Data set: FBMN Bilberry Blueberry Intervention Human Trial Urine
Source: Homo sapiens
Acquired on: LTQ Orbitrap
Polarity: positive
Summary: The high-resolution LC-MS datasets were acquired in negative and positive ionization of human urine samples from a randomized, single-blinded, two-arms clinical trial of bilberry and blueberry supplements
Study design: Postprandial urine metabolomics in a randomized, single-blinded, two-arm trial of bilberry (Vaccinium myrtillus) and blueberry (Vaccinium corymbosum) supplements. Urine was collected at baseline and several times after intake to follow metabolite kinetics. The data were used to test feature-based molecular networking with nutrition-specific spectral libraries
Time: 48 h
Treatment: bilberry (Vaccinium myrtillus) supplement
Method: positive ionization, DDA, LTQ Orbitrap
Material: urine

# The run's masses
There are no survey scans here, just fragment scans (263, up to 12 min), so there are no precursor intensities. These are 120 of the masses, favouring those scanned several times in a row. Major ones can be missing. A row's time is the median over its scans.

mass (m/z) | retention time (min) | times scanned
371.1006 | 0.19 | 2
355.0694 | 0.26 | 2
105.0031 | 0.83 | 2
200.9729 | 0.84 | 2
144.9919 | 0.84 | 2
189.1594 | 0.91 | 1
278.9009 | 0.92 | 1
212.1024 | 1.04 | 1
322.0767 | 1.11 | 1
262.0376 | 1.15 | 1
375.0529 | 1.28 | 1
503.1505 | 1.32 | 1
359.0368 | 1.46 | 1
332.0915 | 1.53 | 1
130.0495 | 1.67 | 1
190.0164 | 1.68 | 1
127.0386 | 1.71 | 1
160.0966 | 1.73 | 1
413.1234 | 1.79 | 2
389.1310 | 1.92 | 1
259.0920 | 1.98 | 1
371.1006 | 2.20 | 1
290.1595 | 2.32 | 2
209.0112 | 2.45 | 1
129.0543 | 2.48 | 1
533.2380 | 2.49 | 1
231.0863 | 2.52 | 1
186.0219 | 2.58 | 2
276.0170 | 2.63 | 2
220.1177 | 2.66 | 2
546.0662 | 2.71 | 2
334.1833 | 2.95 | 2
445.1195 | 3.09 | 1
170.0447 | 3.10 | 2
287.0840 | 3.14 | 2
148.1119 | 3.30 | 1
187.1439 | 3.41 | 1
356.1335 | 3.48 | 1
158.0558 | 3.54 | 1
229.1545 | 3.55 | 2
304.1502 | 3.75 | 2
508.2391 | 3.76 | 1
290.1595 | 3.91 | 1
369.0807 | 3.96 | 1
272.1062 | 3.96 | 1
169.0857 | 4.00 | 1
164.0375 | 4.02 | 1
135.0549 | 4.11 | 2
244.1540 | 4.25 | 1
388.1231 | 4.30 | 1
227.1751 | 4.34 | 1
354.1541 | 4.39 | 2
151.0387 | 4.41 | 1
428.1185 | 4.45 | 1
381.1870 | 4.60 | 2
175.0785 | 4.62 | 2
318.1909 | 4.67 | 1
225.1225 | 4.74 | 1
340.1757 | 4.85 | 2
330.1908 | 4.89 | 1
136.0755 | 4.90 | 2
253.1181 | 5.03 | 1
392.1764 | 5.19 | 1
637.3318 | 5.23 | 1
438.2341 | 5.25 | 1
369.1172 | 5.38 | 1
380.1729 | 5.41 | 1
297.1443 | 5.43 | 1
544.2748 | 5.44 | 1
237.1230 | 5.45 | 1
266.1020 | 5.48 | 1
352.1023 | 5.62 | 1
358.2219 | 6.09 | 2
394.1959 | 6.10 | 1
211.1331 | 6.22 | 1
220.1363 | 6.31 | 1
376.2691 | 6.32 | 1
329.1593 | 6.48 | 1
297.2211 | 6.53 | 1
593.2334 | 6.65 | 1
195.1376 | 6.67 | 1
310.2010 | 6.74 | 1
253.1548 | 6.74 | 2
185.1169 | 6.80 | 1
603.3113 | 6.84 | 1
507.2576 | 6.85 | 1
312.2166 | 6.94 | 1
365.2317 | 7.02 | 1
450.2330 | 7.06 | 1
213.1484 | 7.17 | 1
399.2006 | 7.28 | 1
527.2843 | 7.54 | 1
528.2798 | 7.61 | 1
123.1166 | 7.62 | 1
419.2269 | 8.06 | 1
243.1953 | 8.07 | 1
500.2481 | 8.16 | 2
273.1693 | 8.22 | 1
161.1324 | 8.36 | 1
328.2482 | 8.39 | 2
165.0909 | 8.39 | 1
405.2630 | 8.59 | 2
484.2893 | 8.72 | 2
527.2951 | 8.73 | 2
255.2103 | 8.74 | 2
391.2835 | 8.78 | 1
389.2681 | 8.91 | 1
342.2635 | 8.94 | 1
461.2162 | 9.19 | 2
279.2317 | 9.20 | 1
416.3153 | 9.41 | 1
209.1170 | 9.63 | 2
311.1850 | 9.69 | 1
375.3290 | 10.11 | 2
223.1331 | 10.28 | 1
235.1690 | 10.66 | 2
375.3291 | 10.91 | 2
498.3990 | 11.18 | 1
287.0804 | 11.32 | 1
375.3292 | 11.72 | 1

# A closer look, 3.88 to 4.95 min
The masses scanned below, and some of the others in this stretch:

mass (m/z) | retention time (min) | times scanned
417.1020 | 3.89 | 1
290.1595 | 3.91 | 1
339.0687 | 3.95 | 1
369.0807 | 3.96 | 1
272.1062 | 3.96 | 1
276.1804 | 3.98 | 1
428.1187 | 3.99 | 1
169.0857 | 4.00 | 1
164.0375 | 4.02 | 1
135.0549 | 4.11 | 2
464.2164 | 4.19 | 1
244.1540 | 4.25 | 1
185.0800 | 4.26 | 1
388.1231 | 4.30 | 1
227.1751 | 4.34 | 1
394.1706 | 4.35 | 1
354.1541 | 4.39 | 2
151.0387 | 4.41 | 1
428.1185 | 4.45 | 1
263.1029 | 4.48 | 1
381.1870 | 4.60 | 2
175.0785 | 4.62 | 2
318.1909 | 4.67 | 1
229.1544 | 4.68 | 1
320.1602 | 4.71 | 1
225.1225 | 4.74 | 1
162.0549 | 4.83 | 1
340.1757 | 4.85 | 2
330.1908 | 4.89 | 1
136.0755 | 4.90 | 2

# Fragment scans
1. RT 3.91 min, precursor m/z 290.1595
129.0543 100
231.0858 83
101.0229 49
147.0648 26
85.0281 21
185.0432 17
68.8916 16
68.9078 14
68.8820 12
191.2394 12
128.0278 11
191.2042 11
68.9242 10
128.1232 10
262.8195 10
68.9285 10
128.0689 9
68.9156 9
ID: Ion formula C13H24NO6+; adduct and structure open. Estimated probability 0.97.
Peaks: 85.0281 C4H5O2+; 101.0229 C4H5O3+; 129.0543 C6H9O3+; 147.0648 C6H11O4+; 231.0858 C10H15O6+

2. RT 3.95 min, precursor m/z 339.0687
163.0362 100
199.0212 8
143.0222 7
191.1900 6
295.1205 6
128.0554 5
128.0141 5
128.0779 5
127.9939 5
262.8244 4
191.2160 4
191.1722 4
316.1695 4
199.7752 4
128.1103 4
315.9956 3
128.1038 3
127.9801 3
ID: Ion formula probably C13H16NaO9+. Estimated probability 0.57.
Peaks: 163.0362 C7H8NaO3+; 199.0212 C6H8NaO6+

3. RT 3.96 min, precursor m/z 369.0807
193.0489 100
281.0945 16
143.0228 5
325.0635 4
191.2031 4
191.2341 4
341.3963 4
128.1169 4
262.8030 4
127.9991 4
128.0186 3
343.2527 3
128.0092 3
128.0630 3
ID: Ion formula probably C16H17O10+. Estimated probability 0.54.
Peaks: 193.0489 C10H9O4+
Ranked candidates for C16H16O10 [M+H]+: Cc1cc(=O)oc2c(OC3OC(C(=O)O)C(O)C(O)C3O)c(O)ccc12, p=0.06; O=C(O)C1OC(OCc2cc(=O)oc3cc(O)ccc23)C(O)C(O)C1O, p=0.06; COc1cc2ccc(=O)oc2cc1OC1OC(C(=O)O)C(O)C(O)C1O (in silico), p=0.05; other, p=0.83

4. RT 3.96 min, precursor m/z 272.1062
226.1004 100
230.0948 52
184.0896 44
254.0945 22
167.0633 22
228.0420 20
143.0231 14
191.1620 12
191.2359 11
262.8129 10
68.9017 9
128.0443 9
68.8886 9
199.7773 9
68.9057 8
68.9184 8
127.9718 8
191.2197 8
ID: Ion formula probably C11H18N3O3S+. Estimated probability 0.54.
Peaks: 128.0443 C4H6N3O2+; 167.0633 C8H11N2S+; 184.0896 C8H14N3S+; 226.1004 C10H16N3OS+; 230.0948 C9H16N3O2S+; 254.0945 C11H16N3O2S+

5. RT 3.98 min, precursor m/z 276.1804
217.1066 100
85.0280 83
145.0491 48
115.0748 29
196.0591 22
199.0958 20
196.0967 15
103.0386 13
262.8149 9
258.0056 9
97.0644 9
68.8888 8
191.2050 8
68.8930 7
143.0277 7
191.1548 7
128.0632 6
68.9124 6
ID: [M+H]+ of CAR 6:0;O, C13H25NO5 (rule-based lipid annotation).
Peaks: 85.0280 C4H5O2+; 97.0644 C6H9O+; 103.0386 C4H7O3+; 115.0748 C6H11O2+; 145.0491 C6H9O4+; 196.0967 C10H14NO3+; 199.0958 C10H15O4+; 217.1066 C10H17O5+

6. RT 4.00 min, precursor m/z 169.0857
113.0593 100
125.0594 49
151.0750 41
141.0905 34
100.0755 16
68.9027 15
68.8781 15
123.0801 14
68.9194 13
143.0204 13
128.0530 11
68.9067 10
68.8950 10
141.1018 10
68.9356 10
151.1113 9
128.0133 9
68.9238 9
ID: C9H13O3+; most likely C9H12O3 as [M+H]+. No structure assigned. Estimated probability 0.77.
Peaks: 113.0593 C6H9O2+; 123.0801 C8H11O+; 125.0594 C7H9O2+; 141.0905 C8H13O2+; 151.0750 C9H11O2+

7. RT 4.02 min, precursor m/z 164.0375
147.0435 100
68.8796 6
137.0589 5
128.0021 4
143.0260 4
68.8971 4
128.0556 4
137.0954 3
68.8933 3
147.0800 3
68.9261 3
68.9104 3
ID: Ion formula probably C5H10NO3S+. Some main peaks are unassigned, so the spectrum may be mixed.

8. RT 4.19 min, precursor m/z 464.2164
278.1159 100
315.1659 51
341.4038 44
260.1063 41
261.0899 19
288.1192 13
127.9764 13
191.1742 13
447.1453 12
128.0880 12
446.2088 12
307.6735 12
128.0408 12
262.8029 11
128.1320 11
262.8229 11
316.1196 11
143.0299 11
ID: C18H34N5O7S+; most likely C18H33N5O7S as [M+H]+. No structure assigned. A better scan would help confirm this. Estimated probability 0.89.
Peaks: 191.1742 C9H23N2O2+; 260.1063 C10H18N3O3S+; 261.0899 C10H17N2O4S+; 278.1159 C10H20N3O4S+; 288.1192 C11H18N3O6+; 315.1659 C13H23N4O5+

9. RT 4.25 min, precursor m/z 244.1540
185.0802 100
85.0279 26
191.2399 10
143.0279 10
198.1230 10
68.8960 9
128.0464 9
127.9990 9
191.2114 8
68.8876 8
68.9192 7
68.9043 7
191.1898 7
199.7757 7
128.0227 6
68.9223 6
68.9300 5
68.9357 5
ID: Ion formula C12H22NO4+; adduct and structure open. Estimated probability 0.94.
Peaks: 85.0279 C4H5O2+; 185.0802 C9H13O4+

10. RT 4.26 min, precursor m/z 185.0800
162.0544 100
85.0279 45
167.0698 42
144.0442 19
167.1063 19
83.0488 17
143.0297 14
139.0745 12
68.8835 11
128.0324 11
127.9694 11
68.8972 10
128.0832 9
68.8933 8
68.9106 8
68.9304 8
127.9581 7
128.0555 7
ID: Ion formula probably C9H13O4+. A better scan would help confirm this. Some main peaks are unassigned, so the spectrum may be mixed.

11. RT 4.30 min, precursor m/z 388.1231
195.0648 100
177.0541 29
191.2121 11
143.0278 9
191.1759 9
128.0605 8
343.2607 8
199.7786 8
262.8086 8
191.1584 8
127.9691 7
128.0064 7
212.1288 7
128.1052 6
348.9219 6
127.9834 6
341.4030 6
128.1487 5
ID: C16H22NO10+; most likely C16H18O10 as [M+NH4]+. No structure assigned. Estimated probability 0.76.
Peaks: 177.0541 C10H9O3+; 195.0648 C10H11O4+
Ranked candidates for C16H18O10 [M+NH4]+: COc1cc(O)cc(C=CC(=O)OC2OC(C(=O)O)C(O)C(O)C2O)c1, p=0.10; other, p=0.90

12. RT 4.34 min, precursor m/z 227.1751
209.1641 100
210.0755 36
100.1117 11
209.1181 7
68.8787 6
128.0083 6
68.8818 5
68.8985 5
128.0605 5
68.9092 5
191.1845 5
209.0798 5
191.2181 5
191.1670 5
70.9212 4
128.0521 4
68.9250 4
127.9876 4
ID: Ion formula C12H23N2O2+; adduct and structure open. Estimated probability 0.97.
Peaks: 100.1117 C6H14N+; 209.1641 C12H21N2O+

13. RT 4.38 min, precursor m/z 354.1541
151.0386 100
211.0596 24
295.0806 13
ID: Ion formula C17H24NO7+; adduct and structure open. Estimated probability 1.00.
Peaks: 151.0386 C8H7O3+; 211.0596 C10H11O5+; 295.0806 C14H15O7+

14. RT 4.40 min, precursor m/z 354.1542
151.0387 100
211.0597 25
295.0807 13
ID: Ion formula C17H24NO7+; adduct and structure open. Estimated probability 1.00.
Peaks: 151.0387 C8H7O3+; 211.0597 C10H11O5+; 295.0807 C14H15O7+

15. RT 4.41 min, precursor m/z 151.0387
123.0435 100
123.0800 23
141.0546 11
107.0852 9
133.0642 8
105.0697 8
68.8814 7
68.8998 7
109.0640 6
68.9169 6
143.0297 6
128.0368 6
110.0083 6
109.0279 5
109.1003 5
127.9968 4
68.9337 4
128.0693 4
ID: Ion formula C8H7O3+; adduct and structure open. Estimated probability 0.96.
Peaks: 109.0279 C6H5O2+; 123.0435 C7H7O2+

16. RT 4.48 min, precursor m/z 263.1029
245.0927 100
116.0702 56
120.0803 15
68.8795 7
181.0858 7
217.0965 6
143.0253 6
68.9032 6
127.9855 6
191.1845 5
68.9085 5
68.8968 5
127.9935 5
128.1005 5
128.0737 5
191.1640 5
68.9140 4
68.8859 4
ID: Ion formula C13H15N2O4+; adduct and structure open. A better scan would help confirm this.

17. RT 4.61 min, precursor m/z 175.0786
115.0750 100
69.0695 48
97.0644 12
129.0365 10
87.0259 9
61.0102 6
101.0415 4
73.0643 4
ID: Ion formula C8H15O2S+; adduct and structure open. Estimated probability 0.99.
Peaks: 61.0102 C2H5S+; 69.0695 C5H9+; 73.0643 C4H9O+; 87.0259 C4H7S+; 97.0644 C6H9O+; 101.0415 C5H9S+; 115.0750 C6H11O2+; 129.0365 C6H9OS+

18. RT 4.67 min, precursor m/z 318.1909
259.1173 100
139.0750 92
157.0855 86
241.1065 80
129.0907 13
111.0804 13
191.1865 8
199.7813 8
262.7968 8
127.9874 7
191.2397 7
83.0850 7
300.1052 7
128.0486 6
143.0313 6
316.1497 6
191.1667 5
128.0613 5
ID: Ion formula C15H28NO6+; adduct and structure open. Estimated probability 1.00. Class: Fatty Acyls.
Peaks: 83.0850 C6H11+; 111.0804 C7H11O+; 128.0486 C9H6N+; 129.0907 C7H13O2+; 139.0750 C8H11O2+; 157.0855 C8H13O3+; 241.1065 C12H17O5+; 259.1173 C12H19O6+

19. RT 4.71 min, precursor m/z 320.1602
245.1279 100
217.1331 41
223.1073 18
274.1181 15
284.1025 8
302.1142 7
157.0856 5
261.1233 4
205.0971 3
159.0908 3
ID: Neutral losses: C2H6O to 274.1181, C2H5NO2 to 245.1279. Tentative formulas, best first: C16H22N3O4+ 0.74. Under C16H22N3O4+: fragments: 274.1181 C14H16N3O3+, 261.1233 C14H17N2O3+, 245.1279 C14H17N2O2+, 223.1073 C11H15N2O3+, 217.1331 C13H17N2O+, 157.0856 C8H13O3+.

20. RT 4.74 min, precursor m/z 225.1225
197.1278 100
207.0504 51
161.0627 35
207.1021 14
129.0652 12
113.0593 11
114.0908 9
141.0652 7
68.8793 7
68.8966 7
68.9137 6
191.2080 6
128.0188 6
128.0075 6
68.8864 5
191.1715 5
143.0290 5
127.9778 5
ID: Ion formula probably C11H17N2O3+. This ion alone may not settle the call. Estimated probability 0.84.
Peaks: 113.0593 C6H9O2+; 114.0908 C6H12NO+; 129.0652 C5H9N2O2+; 141.0652 C6H9N2O2+; 197.1278 C10H17N2O2+

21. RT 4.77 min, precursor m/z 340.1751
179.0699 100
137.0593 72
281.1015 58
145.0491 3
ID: Ion formula C17H26NO6+; adduct and structure open. Estimated probability 1.00.
Peaks: 137.0593 C8H9O2+; 179.0699 C10H11O3+; 281.1015 C14H17O6+

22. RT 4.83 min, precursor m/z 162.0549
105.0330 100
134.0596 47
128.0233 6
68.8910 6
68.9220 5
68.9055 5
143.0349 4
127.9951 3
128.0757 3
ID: C9H8NO2+; most likely C9H7NO2 as [M+H]+. No structure assigned. Estimated probability 0.94.
Peaks: 105.0330 C7H5O+; 134.0596 C8H8NO+
Ranked candidates: 1,5-dihydroisoquinoline-4,6-dione, O=C1C=CC2=C(C1)C(=O)C=NC2 as [M+H]+, p=0.13; Hippuric acid, O=C(O)CNC(=O)c1ccccc1 as [M+H-H2O]+, p=0.12; other, p=0.75

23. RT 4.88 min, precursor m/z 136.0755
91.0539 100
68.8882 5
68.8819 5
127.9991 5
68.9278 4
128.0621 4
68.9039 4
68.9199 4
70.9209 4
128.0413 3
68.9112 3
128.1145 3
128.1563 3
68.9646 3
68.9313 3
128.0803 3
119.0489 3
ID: Ion formula C8H10NO+; adduct and structure open. Estimated probability 0.98.
Peaks: 91.0539 C7H7+

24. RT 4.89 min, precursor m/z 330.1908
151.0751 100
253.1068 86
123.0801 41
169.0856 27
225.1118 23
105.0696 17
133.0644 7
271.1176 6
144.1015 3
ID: Ion formula C16H28NO6+; adduct and structure open. Estimated probability 1.00. Class: Fatty Acyls.
Peaks: 105.0696 C8H9+; 123.0801 C8H11O+; 133.0644 C9H9O+; 151.0751 C9H11O2+; 169.0856 C9H13O3+; 225.1118 C12H17O4+; 253.1068 C13H17O5+; 271.1176 C13H19O6+

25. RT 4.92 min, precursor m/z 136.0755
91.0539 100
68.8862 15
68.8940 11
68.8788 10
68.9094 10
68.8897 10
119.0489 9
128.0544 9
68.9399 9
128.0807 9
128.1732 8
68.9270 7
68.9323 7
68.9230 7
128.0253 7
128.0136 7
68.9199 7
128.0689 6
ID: Ion formula C8H10NO+; adduct and structure open. Estimated probability 0.99.
Peaks: 91.0539 C7H7+; 119.0489 C8H7O+

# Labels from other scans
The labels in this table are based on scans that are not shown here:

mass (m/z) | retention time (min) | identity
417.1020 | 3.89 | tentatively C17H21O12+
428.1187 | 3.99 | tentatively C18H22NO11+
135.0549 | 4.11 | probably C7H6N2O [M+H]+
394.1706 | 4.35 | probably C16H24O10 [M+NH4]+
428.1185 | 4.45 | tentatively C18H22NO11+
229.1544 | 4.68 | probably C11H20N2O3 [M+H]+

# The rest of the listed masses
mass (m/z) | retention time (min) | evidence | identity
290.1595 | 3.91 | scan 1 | C13H24NO6+
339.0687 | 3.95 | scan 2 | tentatively C13H16NaO9+
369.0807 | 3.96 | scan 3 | tentatively C16H17O10+
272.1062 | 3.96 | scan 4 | tentatively C11H18N3O3S+
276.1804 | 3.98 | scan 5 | CAR 6:0;O, C13H25NO5 [M+H]+
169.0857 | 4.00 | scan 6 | probably C9H12O3 [M+H]+
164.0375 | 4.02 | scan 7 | tentatively C5H10NO3S+ (the spectrum may be mixed)
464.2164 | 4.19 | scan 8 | probably C18H33N5O7S [M+H]+
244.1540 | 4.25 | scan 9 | C12H22NO4+
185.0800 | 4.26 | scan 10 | tentatively C9H13O4+ (the spectrum may be mixed)
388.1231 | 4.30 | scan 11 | probably C16H18O10 [M+NH4]+
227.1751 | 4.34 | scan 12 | C12H23N2O2+
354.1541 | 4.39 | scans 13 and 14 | C17H24NO7+
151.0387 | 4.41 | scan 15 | C8H7O3+
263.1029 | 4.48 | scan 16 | probably C13H15N2O4+
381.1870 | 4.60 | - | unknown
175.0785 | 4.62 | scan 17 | C8H15O2S+
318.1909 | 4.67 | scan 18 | C15H28NO6+
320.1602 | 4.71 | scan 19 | unknown
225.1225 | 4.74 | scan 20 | tentatively C11H17N2O3+
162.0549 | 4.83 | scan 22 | probably C9H7NO2 [M+H]+
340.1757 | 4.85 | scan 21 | C17H26NO6+
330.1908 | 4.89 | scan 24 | C16H28NO6+
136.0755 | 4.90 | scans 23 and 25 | C8H10NO+